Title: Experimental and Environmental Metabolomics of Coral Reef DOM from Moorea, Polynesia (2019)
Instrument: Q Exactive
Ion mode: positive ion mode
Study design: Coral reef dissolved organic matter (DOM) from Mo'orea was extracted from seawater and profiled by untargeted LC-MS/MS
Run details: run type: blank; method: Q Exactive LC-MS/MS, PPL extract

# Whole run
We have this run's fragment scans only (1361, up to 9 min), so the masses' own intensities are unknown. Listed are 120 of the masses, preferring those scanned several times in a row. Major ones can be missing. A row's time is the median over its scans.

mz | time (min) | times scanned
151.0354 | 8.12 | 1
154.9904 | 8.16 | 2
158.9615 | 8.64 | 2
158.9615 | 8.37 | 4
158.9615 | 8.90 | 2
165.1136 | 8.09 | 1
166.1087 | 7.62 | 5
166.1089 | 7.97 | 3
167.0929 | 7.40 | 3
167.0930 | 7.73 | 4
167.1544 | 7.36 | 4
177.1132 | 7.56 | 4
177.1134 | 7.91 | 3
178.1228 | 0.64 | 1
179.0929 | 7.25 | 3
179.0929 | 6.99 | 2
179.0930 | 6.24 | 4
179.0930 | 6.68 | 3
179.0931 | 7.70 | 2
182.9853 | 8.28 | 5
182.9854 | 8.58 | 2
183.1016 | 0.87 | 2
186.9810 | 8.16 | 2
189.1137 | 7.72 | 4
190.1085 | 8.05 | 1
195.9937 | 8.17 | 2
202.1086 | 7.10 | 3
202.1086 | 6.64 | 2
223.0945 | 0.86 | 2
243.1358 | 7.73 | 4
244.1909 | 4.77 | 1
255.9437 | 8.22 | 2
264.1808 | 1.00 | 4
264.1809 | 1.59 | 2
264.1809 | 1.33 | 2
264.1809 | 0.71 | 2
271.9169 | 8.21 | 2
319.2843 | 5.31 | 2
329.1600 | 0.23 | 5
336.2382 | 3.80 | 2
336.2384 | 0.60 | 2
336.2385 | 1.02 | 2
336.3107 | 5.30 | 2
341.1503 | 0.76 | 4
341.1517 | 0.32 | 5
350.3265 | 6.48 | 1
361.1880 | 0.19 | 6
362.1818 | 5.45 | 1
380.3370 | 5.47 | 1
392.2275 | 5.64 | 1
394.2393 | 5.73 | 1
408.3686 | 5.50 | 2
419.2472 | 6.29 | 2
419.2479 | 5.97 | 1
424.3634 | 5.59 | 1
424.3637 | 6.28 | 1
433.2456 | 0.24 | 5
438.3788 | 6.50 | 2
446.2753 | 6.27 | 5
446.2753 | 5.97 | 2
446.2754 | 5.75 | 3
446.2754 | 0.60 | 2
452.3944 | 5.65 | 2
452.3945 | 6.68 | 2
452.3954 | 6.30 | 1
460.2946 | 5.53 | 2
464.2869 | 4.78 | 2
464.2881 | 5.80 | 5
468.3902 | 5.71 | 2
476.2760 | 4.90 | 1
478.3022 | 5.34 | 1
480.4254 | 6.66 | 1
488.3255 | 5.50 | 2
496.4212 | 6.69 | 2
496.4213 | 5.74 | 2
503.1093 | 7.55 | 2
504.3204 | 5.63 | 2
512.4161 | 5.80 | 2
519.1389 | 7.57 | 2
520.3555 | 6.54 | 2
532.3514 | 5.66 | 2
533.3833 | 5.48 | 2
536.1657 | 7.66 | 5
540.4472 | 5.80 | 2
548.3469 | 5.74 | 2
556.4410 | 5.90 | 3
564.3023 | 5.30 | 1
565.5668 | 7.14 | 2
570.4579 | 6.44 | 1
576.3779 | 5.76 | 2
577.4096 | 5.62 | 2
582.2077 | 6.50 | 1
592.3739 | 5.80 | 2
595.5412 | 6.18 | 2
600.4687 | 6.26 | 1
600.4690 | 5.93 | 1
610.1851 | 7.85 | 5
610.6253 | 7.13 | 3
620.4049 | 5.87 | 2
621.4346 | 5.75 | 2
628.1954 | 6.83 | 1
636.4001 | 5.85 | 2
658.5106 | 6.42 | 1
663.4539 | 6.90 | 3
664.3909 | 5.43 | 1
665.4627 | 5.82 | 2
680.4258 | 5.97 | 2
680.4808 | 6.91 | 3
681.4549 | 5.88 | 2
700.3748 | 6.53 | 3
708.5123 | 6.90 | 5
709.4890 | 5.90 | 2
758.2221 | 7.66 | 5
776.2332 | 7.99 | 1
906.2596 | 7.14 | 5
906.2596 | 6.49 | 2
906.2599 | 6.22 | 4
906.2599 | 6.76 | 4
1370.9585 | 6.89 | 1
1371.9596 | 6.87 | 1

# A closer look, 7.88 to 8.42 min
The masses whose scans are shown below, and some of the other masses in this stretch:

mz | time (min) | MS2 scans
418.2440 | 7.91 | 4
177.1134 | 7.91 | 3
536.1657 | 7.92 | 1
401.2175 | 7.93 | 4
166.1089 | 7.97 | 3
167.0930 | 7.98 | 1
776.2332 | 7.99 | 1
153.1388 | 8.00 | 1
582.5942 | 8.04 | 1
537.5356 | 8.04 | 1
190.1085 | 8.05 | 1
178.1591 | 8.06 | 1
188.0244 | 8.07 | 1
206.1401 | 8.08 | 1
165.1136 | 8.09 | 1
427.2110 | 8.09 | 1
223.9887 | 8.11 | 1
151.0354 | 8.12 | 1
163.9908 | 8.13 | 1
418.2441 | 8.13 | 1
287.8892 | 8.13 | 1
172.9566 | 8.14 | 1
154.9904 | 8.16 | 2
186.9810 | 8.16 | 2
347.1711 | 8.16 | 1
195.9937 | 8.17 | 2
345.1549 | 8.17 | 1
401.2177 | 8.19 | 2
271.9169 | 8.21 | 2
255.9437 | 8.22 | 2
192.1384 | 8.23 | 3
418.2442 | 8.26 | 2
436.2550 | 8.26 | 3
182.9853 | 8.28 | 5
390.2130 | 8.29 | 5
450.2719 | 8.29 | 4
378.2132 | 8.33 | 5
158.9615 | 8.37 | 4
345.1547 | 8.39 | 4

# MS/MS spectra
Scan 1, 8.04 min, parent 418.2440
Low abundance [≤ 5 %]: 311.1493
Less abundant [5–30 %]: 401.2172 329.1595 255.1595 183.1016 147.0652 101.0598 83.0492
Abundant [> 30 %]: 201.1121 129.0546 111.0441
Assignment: Tentative: (AA-BD)2 cylic (C20H32O8, [M+NH4]+), O=C1CCCCC(=O)OCCCCOC(=O)CCCCC(=O)OCCCCO1, or a close isomer.
Fragment ions: 401.2172: C20H33O8+ (NH3 lost) | 255.1595: C14H23O4+ | 201.1121: C10H17O4+ | 183.1016: C10H15O3+ | 111.0441: C6H7O2+ | 101.0598: C5H9O2+ | 83.0492: C5H7O+

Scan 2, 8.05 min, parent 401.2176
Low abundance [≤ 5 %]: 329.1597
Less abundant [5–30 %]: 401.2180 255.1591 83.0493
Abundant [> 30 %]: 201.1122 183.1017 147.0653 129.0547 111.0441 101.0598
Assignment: Composition C20H33O8+; not identified further.
Fragment ions: 401.2180: C20H33O8+ precursor | 255.1591: C14H23O4+ | 201.1122: C10H17O4+ | 183.1017: C10H15O3+ | 111.0441: C6H7O2+ | 101.0598: C5H9O2+ | 83.0493: C5H7O+

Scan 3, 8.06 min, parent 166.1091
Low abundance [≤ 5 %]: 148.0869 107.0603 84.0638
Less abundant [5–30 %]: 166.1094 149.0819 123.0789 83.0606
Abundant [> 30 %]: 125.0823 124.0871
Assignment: Composition C7H12N5+; not identified further.
Fragment ions: 166.1094: C7H12N5+ precursor | 149.0819: C7H9N4+ (NH3 lost) | 125.0823: C5H9N4+ (C2H3N lost) | 124.0871: C6H10N3+ (CH2N2 lost) | 83.0606: C4H7N2+ (C3H5N3 lost)

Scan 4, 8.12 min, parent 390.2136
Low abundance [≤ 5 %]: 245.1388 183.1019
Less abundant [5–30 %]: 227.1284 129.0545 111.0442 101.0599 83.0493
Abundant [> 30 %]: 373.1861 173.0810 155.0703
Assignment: Likely formula C18H28O8 ([M+NH4]+, ion C18H32NO8+).
Structure candidates for C18H28O8 [M+NH4]+, most likely first: O=C1CCCCC(=O)OCCOC(=O)CCCCC(=O)OCCCCO1 (in silico) 0.11 | not listed 0.89
Fragment ions: 373.1861: C18H29O8+ (NH3 lost) | 245.1388: C12H21O5+ | 227.1284: C12H19O4+ | 173.0810: C8H13O4+ | 155.0703: C8H11O3+ | 111.0442: C6H7O2+ | 101.0599: C5H9O2+ | 83.0493: C5H7O+

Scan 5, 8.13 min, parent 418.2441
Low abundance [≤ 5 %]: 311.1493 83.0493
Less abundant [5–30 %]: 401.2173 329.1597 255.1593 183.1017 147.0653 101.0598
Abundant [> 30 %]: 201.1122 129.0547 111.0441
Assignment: [M+NH4]+ of C20H32O8. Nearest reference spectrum (AA-BD)2 cylic, O=C1CCCCC(=O)OCCCCOC(=O)CCCCC(=O)OCCCCO1; the fit is partial, so an isomer is as likely.
Fragment ions: 401.2173: C20H33O8+ (NH3 lost) | 255.1593: C14H23O4+ | 201.1122: C10H17O4+ | 183.1017: C10H15O3+ | 111.0441: C6H7O2+ | 101.0598: C5H9O2+ | 83.0493: C5H7O+

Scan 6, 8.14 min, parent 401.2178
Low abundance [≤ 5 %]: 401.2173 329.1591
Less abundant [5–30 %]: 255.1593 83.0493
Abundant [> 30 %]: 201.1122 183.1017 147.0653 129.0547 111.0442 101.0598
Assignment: Composition C20H33O8+; not identified further.
Fragment ions: 401.2173: C20H33O8+ precursor | 329.1591: C16H25O7+ (C4H8O lost) | 255.1593: C14H23O4+ | 201.1122: C10H17O4+ | 183.1017: C10H15O3+ | 111.0442: C6H7O2+ | 101.0598: C5H9O2+ | 83.0493: C5H7O+

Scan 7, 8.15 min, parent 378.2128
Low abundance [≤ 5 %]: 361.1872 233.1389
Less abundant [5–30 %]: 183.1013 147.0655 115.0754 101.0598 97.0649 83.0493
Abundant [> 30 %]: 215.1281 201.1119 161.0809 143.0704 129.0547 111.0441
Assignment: Likely formula C17H28O8 ([M+NH4]+, ion C17H32NO8+).
Structure candidates for C17H28O8 [M+NH4]+, most likely first: COC(=O)CCCCC(=O)OCCCCOC(=O)CCCCC(=O)O (in silico) 0.07 | O=C(O)CCCCCC(=O)OCCCCOC(=O)CCCCC(=O)O (in silico) 0.04 | not listed 0.89
Fragment ions: 361.1872: C17H29O8+ (NH3 lost) | 215.1281: C11H19O4+ | 201.1119: C10H17O4+ | 183.1013: C10H15O3+ | 161.0809: C7H13O4+ | 143.0704: C7H11O3+ | 115.0754: C6H11O2+ | 111.0441: C6H7O2+ | 101.0598: C5H9O2+ | 97.0649: C6H9O+ | 83.0493: C5H7O+

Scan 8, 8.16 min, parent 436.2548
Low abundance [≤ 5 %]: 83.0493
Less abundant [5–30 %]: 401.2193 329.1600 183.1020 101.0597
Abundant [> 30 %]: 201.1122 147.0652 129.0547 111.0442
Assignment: (AA-BD)2 linear, O=C(O)CCCCC(=O)OCCCCOC(=O)CCCCC(=O)OCCCCO or a close isomer (C20H34O9, [M+NH4]+).
Structure candidates for C20H34O9 [M+NH4]+, most likely first: (AA-BD)2 linear, O=C(O)CCCCC(=O)OCCCCOC(=O)CCCCC(=O)OCCCCO 0.41 | not listed 0.59
Fragment ions: 201.1122: C10H17O4+ | 183.1020: C10H15O3+ | 111.0442: C6H7O2+ | 101.0597: C5H9O2+ | 83.0493: C5H7O+

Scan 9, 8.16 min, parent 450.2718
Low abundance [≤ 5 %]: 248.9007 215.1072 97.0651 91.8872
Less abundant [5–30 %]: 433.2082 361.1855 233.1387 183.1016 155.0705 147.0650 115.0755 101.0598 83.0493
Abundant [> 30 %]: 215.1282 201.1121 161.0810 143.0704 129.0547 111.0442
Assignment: Likely formula C21H36O9 ([M+NH4]+, ion C21H40NO9+).
Fragment ions: 361.1855: C17H29O8+ (C4H11NO lost) | 233.1387: C11H21O5+ | 215.1282: C11H19O4+ | 215.1072: C14H15O2+ | 201.1121: C10H17O4+ | 183.1016: C10H15O3+ | 161.0810: C7H13O4+ | 155.0705: C8H11O3+ | 143.0704: C7H11O3+ | 115.0755: C6H11O2+ | 111.0442: C6H7O2+ | 101.0598: C5H9O2+ | 83.0493: C5H7O+

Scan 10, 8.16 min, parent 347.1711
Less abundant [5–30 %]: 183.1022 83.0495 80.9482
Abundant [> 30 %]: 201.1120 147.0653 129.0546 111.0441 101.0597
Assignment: Likely formula C16H26O8 ([M+H]+, ion C16H27O8+).
Structure candidates for C16H26O8 [M+H]+, most likely first: 6-[4-(5-carboxypentanoyloxy)butoxy]-6-oxohexanoic acid, O=C(O)CCCCC(=O)OCCCCOC(=O)CCCCC(=O)O 0.28 | 6-[3-(5-carboxypentanoyloxy)butoxy]-6-oxohexanoic acid, CC(CCOC(=O)CCCCC(=O)O)OC(=O)CCCCC(=O)O 0.15 | CC(COC(=O)CCCCC(=O)O)COC(=O)CCCCC(=O)O 0.05 | not listed 0.52
Fragment ions: 201.1120: C10H17O4+ | 183.1022: C10H15O3+ | 111.0441: C6H7O2+ | 101.0597: C5H9O2+ | 83.0495: C5H7O+

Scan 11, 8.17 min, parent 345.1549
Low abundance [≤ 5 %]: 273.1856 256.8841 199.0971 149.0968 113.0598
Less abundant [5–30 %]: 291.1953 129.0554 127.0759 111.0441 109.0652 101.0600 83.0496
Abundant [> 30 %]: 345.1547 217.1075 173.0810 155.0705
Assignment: Composition C16H25O8+; not identified further.
Fragment ions: 345.1547: C16H25O8+ precursor | 217.1075: C10H17O5+ | 199.0971: C10H15O4+ | 173.0810: C8H13O4+ | 155.0705: C8H11O3+ | 149.0968: C10H13O+ | 127.0759: C7H11O2+ | 111.0441: C6H7O2+ | 109.0652: C7H9O+ | 101.0600: C5H9O2+ | 83.0496: C5H7O+

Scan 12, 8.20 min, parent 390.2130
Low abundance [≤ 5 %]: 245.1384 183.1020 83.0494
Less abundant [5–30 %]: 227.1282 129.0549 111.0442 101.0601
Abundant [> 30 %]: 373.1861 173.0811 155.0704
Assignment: Likely formula C18H28O8 ([M+NH4]+, ion C18H32NO8+).
Structure candidates for C18H28O8 [M+NH4]+, most likely first: O=C1CCCCC(=O)OCCOC(=O)CCCCC(=O)OCCCCO1 (in silico) 0.11 | not listed 0.89
Fragment ions: 373.1861: C18H29O8+ (NH3 lost) | 245.1384: C12H21O5+ | 227.1282: C12H19O4+ | 173.0811: C8H13O4+ | 155.0704: C8H11O3+ | 111.0442: C6H7O2+ | 101.0601: C5H9O2+

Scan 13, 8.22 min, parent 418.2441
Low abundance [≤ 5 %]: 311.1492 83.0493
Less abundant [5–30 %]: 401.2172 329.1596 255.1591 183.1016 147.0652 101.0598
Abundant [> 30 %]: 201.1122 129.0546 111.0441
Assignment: C20H32O8, [M+NH4]+: (AA-BD)2 cylic or an isomer (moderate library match). O=C1CCCCC(=O)OCCCCOC(=O)CCCCC(=O)OCCCCO1.
Fragment ions: 401.2172: C20H33O8+ (NH3 lost) | 255.1591: C14H23O4+ | 201.1122: C10H17O4+ | 183.1016: C10H15O3+ | 111.0441: C6H7O2+ | 101.0598: C5H9O2+ | 83.0493: C5H7O+

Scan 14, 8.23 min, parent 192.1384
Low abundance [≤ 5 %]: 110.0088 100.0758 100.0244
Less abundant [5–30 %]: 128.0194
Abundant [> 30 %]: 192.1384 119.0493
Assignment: Composition C12H18NO+; not identified further.
Fragment ions: 192.1384: C12H18NO+ precursor | 119.0493: C8H7O+ (C4H11N lost) | 100.0758: C5H10NO+ (C7H8 lost)

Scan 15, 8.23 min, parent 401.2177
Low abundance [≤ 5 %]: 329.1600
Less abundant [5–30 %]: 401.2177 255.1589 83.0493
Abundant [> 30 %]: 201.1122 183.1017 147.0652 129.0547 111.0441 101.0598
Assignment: Composition C20H33O8+; not identified further.
Fragment ions: 401.2177: C20H33O8+ precursor | 329.1600: C16H25O7+ (C4H8O lost) | 255.1589: C14H23O4+ | 201.1122: C10H17O4+ | 183.1017: C10H15O3+ | 111.0441: C6H7O2+ | 101.0598: C5H9O2+ | 83.0493: C5H7O+

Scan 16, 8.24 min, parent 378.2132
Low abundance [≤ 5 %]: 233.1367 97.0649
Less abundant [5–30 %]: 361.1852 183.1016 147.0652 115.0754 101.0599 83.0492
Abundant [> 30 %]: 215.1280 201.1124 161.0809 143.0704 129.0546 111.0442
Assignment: Likely formula C17H28O8 ([M+NH4]+, ion C17H32NO8+).
Structure candidates for C17H28O8 [M+NH4]+, most likely first: COC(=O)CCCCC(=O)OCCCCOC(=O)CCCCC(=O)O (in silico) 0.07 | O=C(O)CCCCCC(=O)OCCCCOC(=O)CCCCC(=O)O (in silico) 0.04 | not listed 0.89
Fragment ions: 361.1852: C17H29O8+ (NH3 lost) | 215.1280: C11H19O4+ | 201.1124: C10H17O4+ | 183.1016: C10H15O3+ | 161.0809: C7H13O4+ | 143.0704: C7H11O3+ | 115.0754: C6H11O2+ | 111.0442: C6H7O2+ | 101.0599: C5H9O2+ | 97.0649: C6H9O+ | 83.0492: C5H7O+

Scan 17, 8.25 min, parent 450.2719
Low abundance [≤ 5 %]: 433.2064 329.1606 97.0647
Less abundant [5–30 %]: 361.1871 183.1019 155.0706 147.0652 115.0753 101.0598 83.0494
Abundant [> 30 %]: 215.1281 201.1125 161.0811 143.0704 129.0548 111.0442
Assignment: Likely formula C21H36O9 ([M+NH4]+, ion C21H40NO9+).
Fragment ions: 361.1871: C17H29O8+ (C4H11NO lost) | 215.1281: C11H19O4+ | 201.1125: C10H17O4+ | 183.1019: C10H15O3+ | 161.0811: C7H13O4+ | 155.0706: C8H11O3+ | 143.0704: C7H11O3+ | 115.0753: C6H11O2+ | 111.0442: C6H7O2+ | 101.0598: C5H9O2+ | 83.0494: C5H7O+

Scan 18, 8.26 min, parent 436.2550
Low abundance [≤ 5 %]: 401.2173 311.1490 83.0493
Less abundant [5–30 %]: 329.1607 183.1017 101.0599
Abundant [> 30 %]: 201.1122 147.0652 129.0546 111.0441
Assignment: (AA-BD)2 linear, O=C(O)CCCCC(=O)OCCCCOC(=O)CCCCC(=O)OCCCCO or a close isomer (C20H34O9, [M+NH4]+).
Structure candidates for C20H34O9 [M+NH4]+, most likely first: (AA-BD)2 linear, O=C(O)CCCCC(=O)OCCCCOC(=O)CCCCC(=O)OCCCCO 0.41 | not listed 0.59
Fragment ions: 201.1122: C10H17O4+ | 183.1017: C10H15O3+ | 111.0441: C6H7O2+ | 101.0599: C5H9O2+ | 83.0493: C5H7O+

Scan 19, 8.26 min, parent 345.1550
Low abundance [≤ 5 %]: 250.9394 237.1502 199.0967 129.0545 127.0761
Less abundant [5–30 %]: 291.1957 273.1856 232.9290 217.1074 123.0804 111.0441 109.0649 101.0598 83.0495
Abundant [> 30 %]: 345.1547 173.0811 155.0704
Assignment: Composition C16H25O8+; not identified further.
Fragment ions: 345.1547: C16H25O8+ precursor | 217.1074: C10H17O5+ | 199.0967: C10H15O4+ | 173.0811: C8H13O4+ | 155.0704: C8H11O3+ | 127.0761: C7H11O2+ | 123.0804: C8H11O+ | 111.0441: C6H7O2+ | 109.0649: C7H9O+ | 101.0598: C5H9O2+ | 83.0495: C5H7O+

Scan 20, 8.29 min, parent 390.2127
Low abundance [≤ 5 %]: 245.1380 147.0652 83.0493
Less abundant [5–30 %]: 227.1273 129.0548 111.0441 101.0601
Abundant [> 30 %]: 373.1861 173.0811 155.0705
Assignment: Likely formula C18H28O8 ([M+NH4]+, ion C18H32NO8+). Class: Carboxylic acids and derivatives.
Structure candidates for C18H28O8 [M+NH4]+, most likely first: O=C1CCCCC(=O)OCCOC(=O)CCCCC(=O)OCCCCO1 (in silico) 0.11 | not listed 0.89
Fragment ions: 373.1861: C18H29O8+ (NH3 lost) | 245.1380: C12H21O5+ | 227.1273: C12H19O4+ | 173.0811: C8H13O4+ | 155.0705: C8H11O3+ | 111.0441: C6H7O2+ | 101.0601: C5H9O2+ | 83.0493: C5H7O+

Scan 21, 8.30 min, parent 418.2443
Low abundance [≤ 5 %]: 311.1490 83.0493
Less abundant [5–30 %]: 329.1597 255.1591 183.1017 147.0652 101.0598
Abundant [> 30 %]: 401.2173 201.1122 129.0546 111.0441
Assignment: Tentative: (AA-BD)2 cylic (C20H32O8, [M+NH4]+), C1CCCOC(=O)CCCCC(=O)OCCCCOC(=O)CCCCC(=O)O1, or a close isomer.
Fragment ions: 401.2173: C20H33O8+ (NH3 lost) | 255.1591: C14H23O4+ | 201.1122: C10H17O4+ | 183.1017: C10H15O3+ | 111.0441: C6H7O2+ | 101.0598: C5H9O2+ | 83.0493: C5H7O+

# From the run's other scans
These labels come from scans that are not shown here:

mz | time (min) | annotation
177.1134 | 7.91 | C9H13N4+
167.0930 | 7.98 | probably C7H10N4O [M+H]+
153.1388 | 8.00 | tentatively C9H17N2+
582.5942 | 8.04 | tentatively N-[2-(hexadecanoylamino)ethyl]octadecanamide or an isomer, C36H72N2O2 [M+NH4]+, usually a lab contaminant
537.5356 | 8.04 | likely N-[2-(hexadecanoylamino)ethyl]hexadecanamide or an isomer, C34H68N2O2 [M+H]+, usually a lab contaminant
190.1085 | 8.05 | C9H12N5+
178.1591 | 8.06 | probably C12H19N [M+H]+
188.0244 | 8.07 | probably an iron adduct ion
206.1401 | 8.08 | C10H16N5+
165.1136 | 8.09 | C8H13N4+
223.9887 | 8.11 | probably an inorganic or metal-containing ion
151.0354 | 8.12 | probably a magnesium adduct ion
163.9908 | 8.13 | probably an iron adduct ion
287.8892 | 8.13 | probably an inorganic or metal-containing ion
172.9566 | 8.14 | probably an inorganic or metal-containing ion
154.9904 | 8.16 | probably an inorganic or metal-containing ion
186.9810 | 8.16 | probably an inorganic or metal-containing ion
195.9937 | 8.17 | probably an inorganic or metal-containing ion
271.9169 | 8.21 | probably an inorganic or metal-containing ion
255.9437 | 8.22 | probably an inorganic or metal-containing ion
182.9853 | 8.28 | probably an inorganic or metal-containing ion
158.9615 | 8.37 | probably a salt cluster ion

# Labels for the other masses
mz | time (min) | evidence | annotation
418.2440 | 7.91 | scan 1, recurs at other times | tentatively (AA-BD)2 cylic or an isomer, C20H32O8 [M+NH4]+, usually a lab contaminant (perhaps background, or a peak's tail)
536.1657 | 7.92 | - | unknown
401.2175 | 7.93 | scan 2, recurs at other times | C20H33O8+ (perhaps background, or a peak's tail)
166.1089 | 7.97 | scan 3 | C7H12N5+
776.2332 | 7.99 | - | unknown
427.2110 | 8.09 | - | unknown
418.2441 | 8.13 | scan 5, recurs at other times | tentatively (AA-BD)2 cylic or an isomer, C20H32O8 [M+NH4]+, usually a lab contaminant (perhaps background, or a peak's tail)
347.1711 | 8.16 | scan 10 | probably C16H26O8 [M+H]+
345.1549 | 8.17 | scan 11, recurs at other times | C16H25O8+ (perhaps background, or a peak's tail)
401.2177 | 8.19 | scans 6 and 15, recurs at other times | C20H33O8+ (perhaps background, or a peak's tail)
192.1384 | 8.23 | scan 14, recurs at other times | C12H18NO+ (perhaps background, or a peak's tail)
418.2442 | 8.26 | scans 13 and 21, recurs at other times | tentatively (AA-BD)2 cylic or an isomer, C20H32O8 [M+NH4]+, usually a lab contaminant (perhaps background, or a peak's tail)
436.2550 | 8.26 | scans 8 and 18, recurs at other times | (AA-BD)2 linear or an isomer, C20H34O9 [M+NH4]+, usually a lab contaminant (perhaps background, or a peak's tail)
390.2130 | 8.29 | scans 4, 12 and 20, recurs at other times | probably C18H28O8 [M+NH4]+ (perhaps background, or a peak's tail)
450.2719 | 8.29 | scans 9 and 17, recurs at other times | probably C21H36O9 [M+NH4]+ (perhaps background, or a peak's tail)
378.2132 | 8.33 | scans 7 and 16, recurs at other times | probably C17H28O8 [M+NH4]+ (perhaps background, or a peak's tail)
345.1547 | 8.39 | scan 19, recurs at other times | C16H25O8+ (perhaps background, or a peak's tail)